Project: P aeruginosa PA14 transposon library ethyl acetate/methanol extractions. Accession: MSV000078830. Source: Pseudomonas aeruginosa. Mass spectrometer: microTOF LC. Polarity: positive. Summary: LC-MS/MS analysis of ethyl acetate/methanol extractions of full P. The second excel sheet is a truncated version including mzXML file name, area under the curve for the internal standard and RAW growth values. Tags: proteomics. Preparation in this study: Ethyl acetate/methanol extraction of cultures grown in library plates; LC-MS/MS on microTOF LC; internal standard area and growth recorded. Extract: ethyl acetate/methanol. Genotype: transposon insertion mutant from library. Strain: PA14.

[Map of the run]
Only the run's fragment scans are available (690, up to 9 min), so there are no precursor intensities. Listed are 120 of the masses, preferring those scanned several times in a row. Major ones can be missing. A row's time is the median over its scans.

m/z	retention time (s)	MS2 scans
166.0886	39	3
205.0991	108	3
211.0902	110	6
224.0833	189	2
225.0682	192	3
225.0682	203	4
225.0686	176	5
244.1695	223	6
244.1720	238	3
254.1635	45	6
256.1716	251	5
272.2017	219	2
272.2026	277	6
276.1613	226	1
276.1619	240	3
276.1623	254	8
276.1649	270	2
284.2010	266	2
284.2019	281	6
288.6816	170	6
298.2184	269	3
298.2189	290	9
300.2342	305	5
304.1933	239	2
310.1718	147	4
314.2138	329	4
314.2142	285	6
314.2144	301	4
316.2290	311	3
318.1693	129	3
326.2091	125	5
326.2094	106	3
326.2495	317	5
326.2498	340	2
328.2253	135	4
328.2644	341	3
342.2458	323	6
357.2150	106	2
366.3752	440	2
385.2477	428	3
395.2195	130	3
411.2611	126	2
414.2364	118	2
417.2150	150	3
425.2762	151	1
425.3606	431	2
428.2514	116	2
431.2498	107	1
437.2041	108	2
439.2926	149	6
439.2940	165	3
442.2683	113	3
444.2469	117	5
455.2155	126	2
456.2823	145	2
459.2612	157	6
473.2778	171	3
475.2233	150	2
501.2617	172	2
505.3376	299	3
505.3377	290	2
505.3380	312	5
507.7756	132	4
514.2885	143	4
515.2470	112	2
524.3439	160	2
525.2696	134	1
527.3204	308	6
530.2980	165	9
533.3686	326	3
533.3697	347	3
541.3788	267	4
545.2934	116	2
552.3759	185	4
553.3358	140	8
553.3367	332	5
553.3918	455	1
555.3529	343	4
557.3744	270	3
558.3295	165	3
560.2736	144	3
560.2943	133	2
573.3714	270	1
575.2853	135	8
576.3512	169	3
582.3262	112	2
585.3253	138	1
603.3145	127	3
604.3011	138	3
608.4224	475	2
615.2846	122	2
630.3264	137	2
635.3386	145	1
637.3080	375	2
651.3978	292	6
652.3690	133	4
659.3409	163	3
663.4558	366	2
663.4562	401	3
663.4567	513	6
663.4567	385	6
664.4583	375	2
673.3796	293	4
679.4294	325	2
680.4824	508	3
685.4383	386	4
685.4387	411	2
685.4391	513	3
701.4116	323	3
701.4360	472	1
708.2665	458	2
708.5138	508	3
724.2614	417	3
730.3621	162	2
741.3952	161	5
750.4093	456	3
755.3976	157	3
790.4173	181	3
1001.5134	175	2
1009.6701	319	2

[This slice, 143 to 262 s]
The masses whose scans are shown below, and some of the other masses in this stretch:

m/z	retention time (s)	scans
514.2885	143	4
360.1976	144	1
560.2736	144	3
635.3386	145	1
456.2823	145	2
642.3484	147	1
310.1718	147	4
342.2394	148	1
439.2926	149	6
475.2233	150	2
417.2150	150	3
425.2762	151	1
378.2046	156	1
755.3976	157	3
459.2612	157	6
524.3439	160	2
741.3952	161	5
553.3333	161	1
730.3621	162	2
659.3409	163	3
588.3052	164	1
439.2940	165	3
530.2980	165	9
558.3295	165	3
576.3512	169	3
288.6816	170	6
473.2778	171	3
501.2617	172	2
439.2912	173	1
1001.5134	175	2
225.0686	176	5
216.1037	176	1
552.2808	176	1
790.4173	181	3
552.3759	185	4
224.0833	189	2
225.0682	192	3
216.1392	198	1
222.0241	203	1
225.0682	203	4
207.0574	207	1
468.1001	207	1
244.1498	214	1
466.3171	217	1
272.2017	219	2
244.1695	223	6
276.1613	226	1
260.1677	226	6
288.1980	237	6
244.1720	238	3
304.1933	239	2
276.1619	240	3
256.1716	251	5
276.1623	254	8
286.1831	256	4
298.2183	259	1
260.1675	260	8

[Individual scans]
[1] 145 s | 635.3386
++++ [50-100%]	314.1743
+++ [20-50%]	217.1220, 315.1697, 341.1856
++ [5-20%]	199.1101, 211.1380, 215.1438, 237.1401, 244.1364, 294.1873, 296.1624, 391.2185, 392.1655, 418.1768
Tentative composition C30H47N6O9+. This ion alone may not settle the call.
Fragment ions: 211.1380 C6H19N4O4+ | 215.1438 C15H19O+ | 237.1401 C16H17N2+ | 294.1873 C20H24NO+ | 392.1655 C15H26N3O9+ | 418.1768 C19H24N5O6+

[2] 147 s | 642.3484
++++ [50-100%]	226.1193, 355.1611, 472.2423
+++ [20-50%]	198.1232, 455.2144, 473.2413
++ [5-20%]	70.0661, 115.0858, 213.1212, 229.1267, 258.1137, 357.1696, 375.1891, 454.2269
C28H48N7O10+; most likely C28H47N7O10 as [M+H]+. No structure assigned. This scan alone may not settle the call.
Fragment ions: 70.0661 C4H8N+ | 115.0858 C5H11N2O+ | 198.1232 C9H16N3O2+ | 226.1193 C10H16N3O3+ | 473.2413 C23H37O10+

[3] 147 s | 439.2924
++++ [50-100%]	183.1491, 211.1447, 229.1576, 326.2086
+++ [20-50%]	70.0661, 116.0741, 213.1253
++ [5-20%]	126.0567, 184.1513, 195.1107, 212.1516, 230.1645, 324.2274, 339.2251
Tentative composition C22H39N4O5+.
Fragment ions: 70.0661 C4H8N+ | 126.0567 C6H8NO2+ | 183.1491 C10H19N2O+ | 211.1447 C11H19N2O2+ | 229.1576 C16H21O+ | 230.1645 C14H20N3+ | 324.2274 C17H30N3O3+ | 339.2251 C18H31N2O4+

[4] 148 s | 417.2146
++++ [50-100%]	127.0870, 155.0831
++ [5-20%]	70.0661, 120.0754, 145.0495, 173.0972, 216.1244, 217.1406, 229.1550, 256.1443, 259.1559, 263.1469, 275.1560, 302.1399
C21H29N4O5+; most likely C21H28N4O5 as [M+H]+. No structure assigned. This scan alone may not settle the call.
Candidates for C21H28N4O5 [M+H]+, with the chance of each: NCC(=O)N1CCCC1C(=O)NC(Cc1ccccc1)C(=O)N1CCCC1C(=O)O (in silico) (12%) | none of these (88%)
Fragment ions: 70.0661 C4H8N+ | 120.0754 C3H10N3O2+ | 127.0870 C6H11N2O+ | 155.0831 C7H11N2O2+ | 173.0972 C12H13O+ | 216.1244 C10H18NO4+ | 229.1550 C11H21N2O3+ | 256.1443 C15H18N3O+ | 275.1560 C19H19N2+ | 302.1399 C17H20NO4+

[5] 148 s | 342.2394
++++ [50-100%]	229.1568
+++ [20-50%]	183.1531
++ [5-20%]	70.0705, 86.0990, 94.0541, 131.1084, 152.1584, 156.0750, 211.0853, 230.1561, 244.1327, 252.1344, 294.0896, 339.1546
[M+H]+ of C17H31N3O4; a weak lead is diprotin A, CCC(C)C(N)C(=O)N1CCCC1C(=O)NC(C(=O)O)C(C)CC or something close to it.
Candidates for C17H31N3O4 [M+H]+, with the chance of each: diprotin A, CCC(C)C(N)C(=O)N1CCCC1C(=O)NC(C(=O)O)C(C)CC (22%) | CCC(C)C(N)C(=O)N1CCC(C(=O)NC(C(=O)O)C(C)C)CC1 (6%) | CC(C)CC(N)C(=O)N1CCC(C(=O)NC(C(=O)O)C(C)C)CC1 (3%) | none of these (69%)
Fragment ions: 131.1084 C7H15O2+ | 156.0750 C6H10N3O2+ | 230.1561 C15H20NO+

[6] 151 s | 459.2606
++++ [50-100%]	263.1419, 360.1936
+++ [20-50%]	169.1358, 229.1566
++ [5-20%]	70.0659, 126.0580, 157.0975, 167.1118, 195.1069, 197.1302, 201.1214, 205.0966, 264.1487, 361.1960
C24H35N4O5+; most likely C24H34N4O5 as [M+H]+. No structure assigned.
Candidates for C24H34N4O5 [M+H]+, with the chance of each: CC(C)C(N)C(=O)N1CCCC1C(=O)N1CCCC1C(=O)NC(Cc1ccccc1)C(=O)O (in silico) (11%) | CC(C)C(NC(=O)C1CCCN1)C(=O)N1CCCC1C(=O)NC(Cc1ccccc1)C(=O)O (in silico) (4%) | none of these (85%)
Fragment ions: 70.0659 C4H8N+ | 157.0975 C7H13N2O2+ | 167.1118 C4H15N4O3+ | 195.1069 C5H15N4O4+ | 201.1214 C9H17N2O3+ | 205.0966 C11H13N2O2+ | 264.1487 C17H18N3+ | 360.1936 C19H26N3O4+

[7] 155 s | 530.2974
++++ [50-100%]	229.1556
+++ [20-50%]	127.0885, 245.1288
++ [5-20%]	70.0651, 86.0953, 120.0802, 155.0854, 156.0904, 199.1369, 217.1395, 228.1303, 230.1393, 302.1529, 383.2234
[M+H]+ of C27H39N5O6; a weak lead is CCC(C)C(NC(=O)C1CCCN1C(=O)CNC(=O)C1CCCN1C(=O)C(N)Cc1ccccc1)C(=O)O or something close to it. This scan alone may not settle the call.
Candidates for C27H39N5O6 [M+H]+, with the chance of each: CCC(C)C(NC(=O)C1CCCN1C(=O)CNC(=O)C1CCCN1C(=O)C(N)Cc1ccccc1)C(=O)O (29%) | CC(C)CC(NC(=O)C1CCCN1C(=O)CNC(=O)C1CCCN1C(=O)C(N)Cc1ccccc1)C(=O)O (in silico) (7%) | CCC(C)C(NC(=O)C1CCCN1C(=O)C(Cc1ccccc1)NC(=O)C1CCCN1C(=O)CN)C(=O)O (3%) | none of these (61%)
Fragment ions: 70.0651 C4H8N+ | 86.0953 C5H12N+ | 120.0802 C8H10N+ | 155.0854 C12H11+ | 228.1303 C5H18N5O5+ | 229.1556 C11H21N2O3+ | 245.1288 C14H17N2O2+ | 302.1529 C16H20N3O3+

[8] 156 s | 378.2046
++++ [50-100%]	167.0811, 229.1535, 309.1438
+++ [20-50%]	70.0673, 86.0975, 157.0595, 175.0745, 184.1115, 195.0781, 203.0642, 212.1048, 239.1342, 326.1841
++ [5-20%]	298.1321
Tentative composition C19H28N3O5+. This scan alone may not settle the call.
Fragment ions: 86.0975 C5H12N+ | 157.0595 C6H9N2O3+ | 167.0811 C8H11N2O2+ | 175.0745 C11H11O2+ | 184.1115 C13H14N+ | 203.0642 C7H11N2O5+ | 229.1535 C11H21N2O3+ | 309.1438 C15H21N2O5+

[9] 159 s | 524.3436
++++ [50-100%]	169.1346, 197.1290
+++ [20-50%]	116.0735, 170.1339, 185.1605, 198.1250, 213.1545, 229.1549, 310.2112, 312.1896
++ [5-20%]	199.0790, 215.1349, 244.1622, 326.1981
C26H46N5O6+; most likely C26H45N5O6 as [M+H]+. No structure assigned. Likely class: Polypeptides. This scan alone may not settle the call.
Candidates for C26H45N5O6 [M+H]+, with the chance of each: CC(C)CC(NC(=O)C(N)C(C)C)C(=O)N1CCCC1C(=O)NC(C(=O)N1CCCC1C(=O)O)C(C)C (48%) | CCC(C)C(NC(=O)C(N)C(C)C)C(=O)N1CCCC1C(=O)NC(C(=O)N1CCCC1C(=O)O)C(C)C (in silico) (3%) | none of these (49%)
Fragment ions: 169.1346 C9H17N2O+ | 197.1290 C10H17N2O2+ | 229.1549 C11H21N2O3+ | 326.1981 C17H28NO5+

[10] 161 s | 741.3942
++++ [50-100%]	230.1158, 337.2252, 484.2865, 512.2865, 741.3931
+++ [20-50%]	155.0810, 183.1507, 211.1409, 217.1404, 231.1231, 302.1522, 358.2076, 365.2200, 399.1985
C36H53N8O9+; most likely C36H52N8O9 as [M+H]+. No structure assigned.
Candidates for C36H52N8O9 [M+H]+, with the chance of each: CCC(C)C(NC(=O)C1CCCN1C(=O)CNC(=O)C1CCCN1C(=O)C(N)Cc1ccccc1)C(=O)N1CCCC1C(=O)NC(CC(N)=O)C(=O)O (31%) | none of these (69%)
Fragment ions: 155.0810 C7H11N2O2+ | 183.1507 C10H19N2O+ | 217.1404 C7H17N6O2+ | 741.3931 C36H53N8O9+ (precursor)

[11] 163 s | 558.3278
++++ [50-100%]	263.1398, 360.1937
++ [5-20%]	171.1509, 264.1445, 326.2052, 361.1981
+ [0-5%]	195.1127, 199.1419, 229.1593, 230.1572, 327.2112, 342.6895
[M+H]+ of C29H43N5O6; probably CC(C)C(N)C(=O)NC(C(=O)N1CCCC1C(=O)N1CCCC1C(=O)NC(Cc1ccccc1)C(=O)O)C(C)C or a near isomer. Likely class: Polypeptides.
Fragment ions: 171.1509 C9H19N2O+ | 195.1127 C10H15N2O2+ | 229.1593 C16H21O+ | 263.1398 C14H19N2O3+ | 360.1937 C19H26N3O4+

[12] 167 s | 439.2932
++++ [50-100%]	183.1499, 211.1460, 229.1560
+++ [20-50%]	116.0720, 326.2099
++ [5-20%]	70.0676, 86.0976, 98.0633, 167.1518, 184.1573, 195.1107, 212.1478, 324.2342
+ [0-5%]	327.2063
C22H39N4O5+; most likely C22H38N4O5 as [M+H]+. No structure assigned. This scan alone may not settle the call.
Fragment ions: 86.0976 C5H12N+ | 116.0720 C5H10NO2+ | 183.1499 C10H19N2O+

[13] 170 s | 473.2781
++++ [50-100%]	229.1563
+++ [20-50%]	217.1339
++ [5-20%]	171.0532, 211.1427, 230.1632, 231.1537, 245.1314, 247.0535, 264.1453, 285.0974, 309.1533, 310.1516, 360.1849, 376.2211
C25H37N4O5+; most likely C25H36N4O5 as [M+H]+. No structure assigned. This scan alone may not settle the call.
Candidates for C25H36N4O5 [M+H]+, with the chance of each: CCC(C)C(NC(=O)C1CCCN1C(=O)C(Cc1ccccc1)NC(=O)C1CCCN1)C(=O)O (in silico) (17%) | CC(C)CC(NC(=O)C1CCCN1C(=O)C(Cc1ccccc1)NC(=O)C1CCCN1)C(=O)O (in silico) (3%) | none of these (80%)
Fragment ions: 211.1427 C11H19N2O2+ | 217.1339 C13H17N2O+ | 230.1632 C14H20N3+ | 245.1314 C19H17+ | 285.0974 C14H13N4O3+ | 309.1533 C14H21N4O4+ | 376.2211 C20H30N3O4+

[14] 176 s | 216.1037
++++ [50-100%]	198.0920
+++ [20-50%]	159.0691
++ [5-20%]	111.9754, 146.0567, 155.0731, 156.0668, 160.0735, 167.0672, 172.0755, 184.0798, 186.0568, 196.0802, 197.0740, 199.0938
Tentative composition C13H14NO2+. This scan alone may not settle the call.
Fragment ions: 172.0755 C11H10NO+ | 186.0568 C11H8NO2+ | 198.0920 C13H12NO+

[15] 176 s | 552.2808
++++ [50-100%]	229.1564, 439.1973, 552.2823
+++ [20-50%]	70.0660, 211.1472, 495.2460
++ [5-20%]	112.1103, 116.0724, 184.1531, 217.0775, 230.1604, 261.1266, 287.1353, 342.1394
C27H39N5NaO6+; most likely C27H39N5O6 as [M+Na]+. No structure assigned. This ion alone may not settle the call.
Fragment ions: 70.0660 C4H8N+ | 112.1103 C7H14N+ | 116.0724 C5H10NO2+ | 184.1531 C6H19N5Na+ | 495.2460 C26H36N2NaO6+ | 552.2823 C27H39N5NaO6+ (precursor)

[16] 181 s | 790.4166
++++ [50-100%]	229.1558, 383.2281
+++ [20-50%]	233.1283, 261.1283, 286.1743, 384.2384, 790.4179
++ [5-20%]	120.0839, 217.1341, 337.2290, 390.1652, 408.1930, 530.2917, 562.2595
[M+H]+ of C41H55N7O9; a weak lead is CCC(C)C(NC(=O)C1CCCN1C(=O)CNC(=O)C1CCCN1C(=O)C(Cc1ccccc1)NC(=O)C1CCCN1C(=O)C(N)Cc1ccc(O)cc1)C(=O)O or something close to it.
Fragment ions: 217.1341 C13H17N2O+ | 229.1558 C11H21N2O3+ | 233.1283 C13H17N2O2+ | 337.2290 C22H29N2O+ | 790.4179 C41H56N7O9+ (precursor)

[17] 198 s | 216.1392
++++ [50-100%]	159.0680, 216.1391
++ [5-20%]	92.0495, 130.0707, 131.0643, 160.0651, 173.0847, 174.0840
Tentatively Pseudane V, CCCCCc1cc(=O)c2ccccc2[nH]1 (C14H17NO, [M+H]+). Likely class: Quinolines and derivatives.
Candidates for C14H17NO [M+H]+, with the chance of each: Pseudane V, CCCCCc1cc(=O)c2ccccc2[nH]1 (51%) | 2-isopentylquinoline-4-one, CC(C)CCc1cc(=O)c2ccccc2[nH]1 (10%) | none of these (39%)
Fragment ions: 92.0495 C6H6N+ | 216.1391 C14H18NO+ (precursor)

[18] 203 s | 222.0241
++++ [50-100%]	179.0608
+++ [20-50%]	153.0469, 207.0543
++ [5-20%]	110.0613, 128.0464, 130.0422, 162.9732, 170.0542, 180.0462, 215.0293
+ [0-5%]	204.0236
Tentative composition C10H8NO3S+. This scan alone may not settle the call. Much of the strong signal is not assigned to this ion.

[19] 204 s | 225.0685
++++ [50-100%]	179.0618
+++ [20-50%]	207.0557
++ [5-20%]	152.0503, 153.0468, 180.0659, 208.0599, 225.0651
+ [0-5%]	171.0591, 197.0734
Best structure, with high confidence: phenazine-1-carboxylic acid, O=C(O)c1cccc2nc3ccccc3nc12 (C13H8N2O2, [M+H]+).
Candidates for C13H8N2O2 [M+H]+, with the chance of each: phenazine-1-carboxylic acid, O=C(O)c1cccc2nc3ccccc3nc12 (100%) | none of these (0%)
Fragment ions: 152.0503 C11H6N+ | 179.0618 C12H7N2+ | 207.0557 C13H7N2O+ | 225.0651 C13H9N2O2+ (precursor)

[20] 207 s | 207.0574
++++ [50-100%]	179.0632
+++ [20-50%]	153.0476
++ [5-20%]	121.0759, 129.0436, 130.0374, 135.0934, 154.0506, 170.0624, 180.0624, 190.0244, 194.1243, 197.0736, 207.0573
Comes out with scan 19, and the two masses fit one molecule, C13H8N2O2, as [M+H]+ there and [M+H-H2O]+ here. The ion is then C13H7N2O+.

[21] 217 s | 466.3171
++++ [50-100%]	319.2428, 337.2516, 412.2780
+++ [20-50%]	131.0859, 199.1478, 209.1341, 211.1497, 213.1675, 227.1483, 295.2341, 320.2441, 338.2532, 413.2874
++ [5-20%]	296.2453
Tentatively glycocholic acid, CC(CCC(=O)NCC(=O)O)C1CCC2C3C(O)CC4CC(O)CCC4(C)C3CC(O)C12C (C26H43NO6, [M+H]+).
Candidates for C26H43NO6 [M+H]+, with the chance of each: glycocholic acid, CC(CCC(=O)NCC(=O)O)C1CCC2C3C(O)CC4CC(O)CCC4(C)C3CC(O)C12C (54%) | CC(CCC(=O)NCC(=O)O)C1CCC2C3(O)CCC4CC(O)CCC4(C)C3CC(O)C12C (6%) | none of these (40%)
Fragment ions: 131.0859 C10H11+ | 199.1478 C15H19+ | 209.1341 C16H17+ | 211.1497 C16H19+ | 319.2428 C24H31+ | 337.2516 C24H33O+ | 413.2874 C23H41O6+

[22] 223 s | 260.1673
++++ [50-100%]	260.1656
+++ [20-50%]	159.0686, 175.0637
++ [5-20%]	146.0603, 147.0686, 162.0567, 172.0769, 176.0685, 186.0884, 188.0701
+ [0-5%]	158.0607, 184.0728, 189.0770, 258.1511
Reads as calcium adduct ion (CaC15H26N+).

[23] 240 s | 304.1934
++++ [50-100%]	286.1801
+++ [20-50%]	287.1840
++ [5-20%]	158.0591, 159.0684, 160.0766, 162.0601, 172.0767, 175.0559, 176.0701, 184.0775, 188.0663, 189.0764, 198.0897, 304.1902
Tentative composition C18H26NO3+.
Fragment ions: 158.0591 C10H8NO+ | 160.0766 C10H10NO+ | 172.0767 C11H10NO+ | 176.0701 C10H10NO2+ | 286.1801 C18H24NO2+ | 304.1902 C18H26NO3+ (precursor)

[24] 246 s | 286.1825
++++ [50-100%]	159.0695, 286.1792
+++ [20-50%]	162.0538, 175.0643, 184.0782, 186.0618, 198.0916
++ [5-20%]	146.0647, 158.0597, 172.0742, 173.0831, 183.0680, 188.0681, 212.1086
Tentatively 1-hydroxy-2-(non-1-en-1-yl)quinolin-4-one, CCCCCCCC=Cc1cc(=O)c2ccccc2n1O (C18H23NO2, [M+H]+). Likely class: Quinolines and derivatives.
Candidates for C18H23NO2 [M+H]+, with the chance of each: 1-hydroxy-2-(non-1-en-1-yl)quinolin-4-one, CCCCCCCC=Cc1cc(=O)c2ccccc2n1O (53%) | CCCCCC=CCc1c(C)c(O)c2ccccc2[n+]1[O-] (17%) | none of these (30%)
Fragment ions: 158.0597 C10H8NO+ | 162.0538 C9H8NO2+ | 172.0742 C11H10NO+ | 198.0916 C13H12NO+ | 212.1086 C14H14NO+ | 286.1792 C18H24NO2+ (precursor)

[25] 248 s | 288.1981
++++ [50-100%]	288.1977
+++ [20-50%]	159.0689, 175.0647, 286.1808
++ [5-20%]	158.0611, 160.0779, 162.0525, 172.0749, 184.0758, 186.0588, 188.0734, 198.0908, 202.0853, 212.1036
Tentative composition C18H26NO2+. This scan alone may not settle the call.

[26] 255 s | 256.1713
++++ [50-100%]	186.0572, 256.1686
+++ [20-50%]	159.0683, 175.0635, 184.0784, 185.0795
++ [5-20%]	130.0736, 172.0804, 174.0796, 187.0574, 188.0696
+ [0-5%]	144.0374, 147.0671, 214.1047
Tentative composition C17H22NO+. This scan alone may not settle the call. Much of the strong signal is not assigned to this ion.

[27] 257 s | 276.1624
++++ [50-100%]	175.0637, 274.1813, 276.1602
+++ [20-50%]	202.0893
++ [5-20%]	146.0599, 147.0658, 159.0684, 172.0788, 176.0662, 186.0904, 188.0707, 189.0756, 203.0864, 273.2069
Ion formula C16H22NO3+; adduct and structure open. This scan alone may not settle the call.

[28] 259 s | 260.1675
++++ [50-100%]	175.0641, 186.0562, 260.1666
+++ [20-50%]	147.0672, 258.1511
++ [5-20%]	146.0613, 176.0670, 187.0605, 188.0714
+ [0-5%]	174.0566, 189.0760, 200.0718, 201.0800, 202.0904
C16H22NO2+; most likely C16H21NO2 as [M+H]+. No structure assigned.

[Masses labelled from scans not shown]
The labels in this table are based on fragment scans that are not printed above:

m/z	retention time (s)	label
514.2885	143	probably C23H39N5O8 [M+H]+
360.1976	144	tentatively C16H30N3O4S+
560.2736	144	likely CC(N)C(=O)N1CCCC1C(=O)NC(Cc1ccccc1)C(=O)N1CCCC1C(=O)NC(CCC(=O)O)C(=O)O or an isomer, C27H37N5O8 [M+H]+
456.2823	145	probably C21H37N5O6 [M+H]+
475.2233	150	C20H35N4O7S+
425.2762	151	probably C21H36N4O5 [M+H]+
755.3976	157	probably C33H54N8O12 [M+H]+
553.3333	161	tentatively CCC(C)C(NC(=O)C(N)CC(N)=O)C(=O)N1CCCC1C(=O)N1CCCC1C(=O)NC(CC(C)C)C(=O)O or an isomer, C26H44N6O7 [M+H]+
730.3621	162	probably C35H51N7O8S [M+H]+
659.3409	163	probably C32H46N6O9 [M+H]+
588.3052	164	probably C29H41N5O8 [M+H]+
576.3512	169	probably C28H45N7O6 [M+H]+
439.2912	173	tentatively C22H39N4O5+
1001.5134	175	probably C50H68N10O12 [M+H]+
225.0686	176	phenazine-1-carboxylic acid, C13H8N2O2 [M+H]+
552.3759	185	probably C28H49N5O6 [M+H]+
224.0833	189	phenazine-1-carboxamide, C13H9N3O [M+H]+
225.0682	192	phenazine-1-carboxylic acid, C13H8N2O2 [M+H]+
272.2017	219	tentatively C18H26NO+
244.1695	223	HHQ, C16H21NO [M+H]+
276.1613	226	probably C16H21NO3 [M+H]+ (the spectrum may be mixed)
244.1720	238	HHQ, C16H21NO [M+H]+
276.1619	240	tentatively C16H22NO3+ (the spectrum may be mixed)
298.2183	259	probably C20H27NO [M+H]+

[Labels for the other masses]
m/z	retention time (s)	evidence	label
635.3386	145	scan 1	tentatively C30H47N6O9+
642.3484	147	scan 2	probably C28H47N7O10 [M+H]+
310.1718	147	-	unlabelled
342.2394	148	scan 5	tentatively diprotin A or an isomer, C17H31N3O4 [M+H]+
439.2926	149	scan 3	tentatively C22H39N4O5+
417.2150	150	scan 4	probably C21H28N4O5 [M+H]+
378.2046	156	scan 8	tentatively C19H28N3O5+
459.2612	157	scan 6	probably C24H34N4O5 [M+H]+
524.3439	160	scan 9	probably C26H45N5O6 [M+H]+
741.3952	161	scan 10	probably C36H52N8O9 [M+H]+
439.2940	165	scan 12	probably C22H38N4O5 [M+H]+
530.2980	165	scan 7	tentatively CCC(C)C(NC(=O)C1CCCN1C(=O)CNC(=O)C1CCCN1C(=O)C(N)Cc1ccccc1)C(=O)O or an isomer, C27H39N5O6 [M+H]+
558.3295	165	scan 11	likely CC(C)C(N)C(=O)NC(C(=O)N1CCCC1C(=O)N1CCCC1C(=O)NC(Cc1ccccc1)C(=O)O)C(C)C or an isomer, C29H43N5O6 [M+H]+
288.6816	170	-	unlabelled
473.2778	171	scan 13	probably C25H36N4O5 [M+H]+
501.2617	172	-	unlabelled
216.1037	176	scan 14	tentatively C13H14NO2+
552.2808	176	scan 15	probably C27H39N5O6 [M+Na]+
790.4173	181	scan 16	tentatively CCC(C)C(NC(=O)C1CCCN1C(=O)CNC(=O)C1CCCN1C(=O)C(Cc1ccccc1)NC(=O)C1CCCN1C(=O)C(N)Cc1ccc(O)cc1)C(=O)O or an isomer, C41H55N7O9 [M+H]+
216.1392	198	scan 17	tentatively Pseudane V, C14H17NO [M+H]+
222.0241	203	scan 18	tentatively C10H8NO3S+ (the spectrum may be mixed)
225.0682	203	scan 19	phenazine-1-carboxylic acid, C13H8N2O2 [M+H]+
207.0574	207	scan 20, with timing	probably [M+H-H2O]+ of the molecule that gives 225.0682 (phenazine-1-carboxylic acid)
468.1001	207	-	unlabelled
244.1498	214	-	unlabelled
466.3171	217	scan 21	tentatively glycocholic acid, C26H43NO6 [M+H]+
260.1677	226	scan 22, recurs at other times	probably a calcium adduct ion (perhaps background, or a peak's tail)
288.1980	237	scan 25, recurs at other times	tentatively C18H26NO2+ (perhaps background, or a peak's tail)
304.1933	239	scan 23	tentatively C18H26NO3+
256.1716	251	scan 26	tentatively C17H22NO+ (the spectrum may be mixed)
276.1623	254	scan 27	probably C16H22NO3+
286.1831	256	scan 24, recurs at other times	tentatively 1-hydroxy-2-(non-1-en-1-yl)quinolin-4-one, C18H23NO2 [M+H]+ (perhaps background, or a peak's tail)
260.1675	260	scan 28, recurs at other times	probably C16H21NO2 [M+H]+ (perhaps background, or a peak's tail)

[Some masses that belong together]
- At 203 s, 2 masses probably come from one molecule, phenazine-1-carboxylic acid (C13H8N2O2): 225.0682 [M+H]+ and 207.0574 [M+H-H2O]+.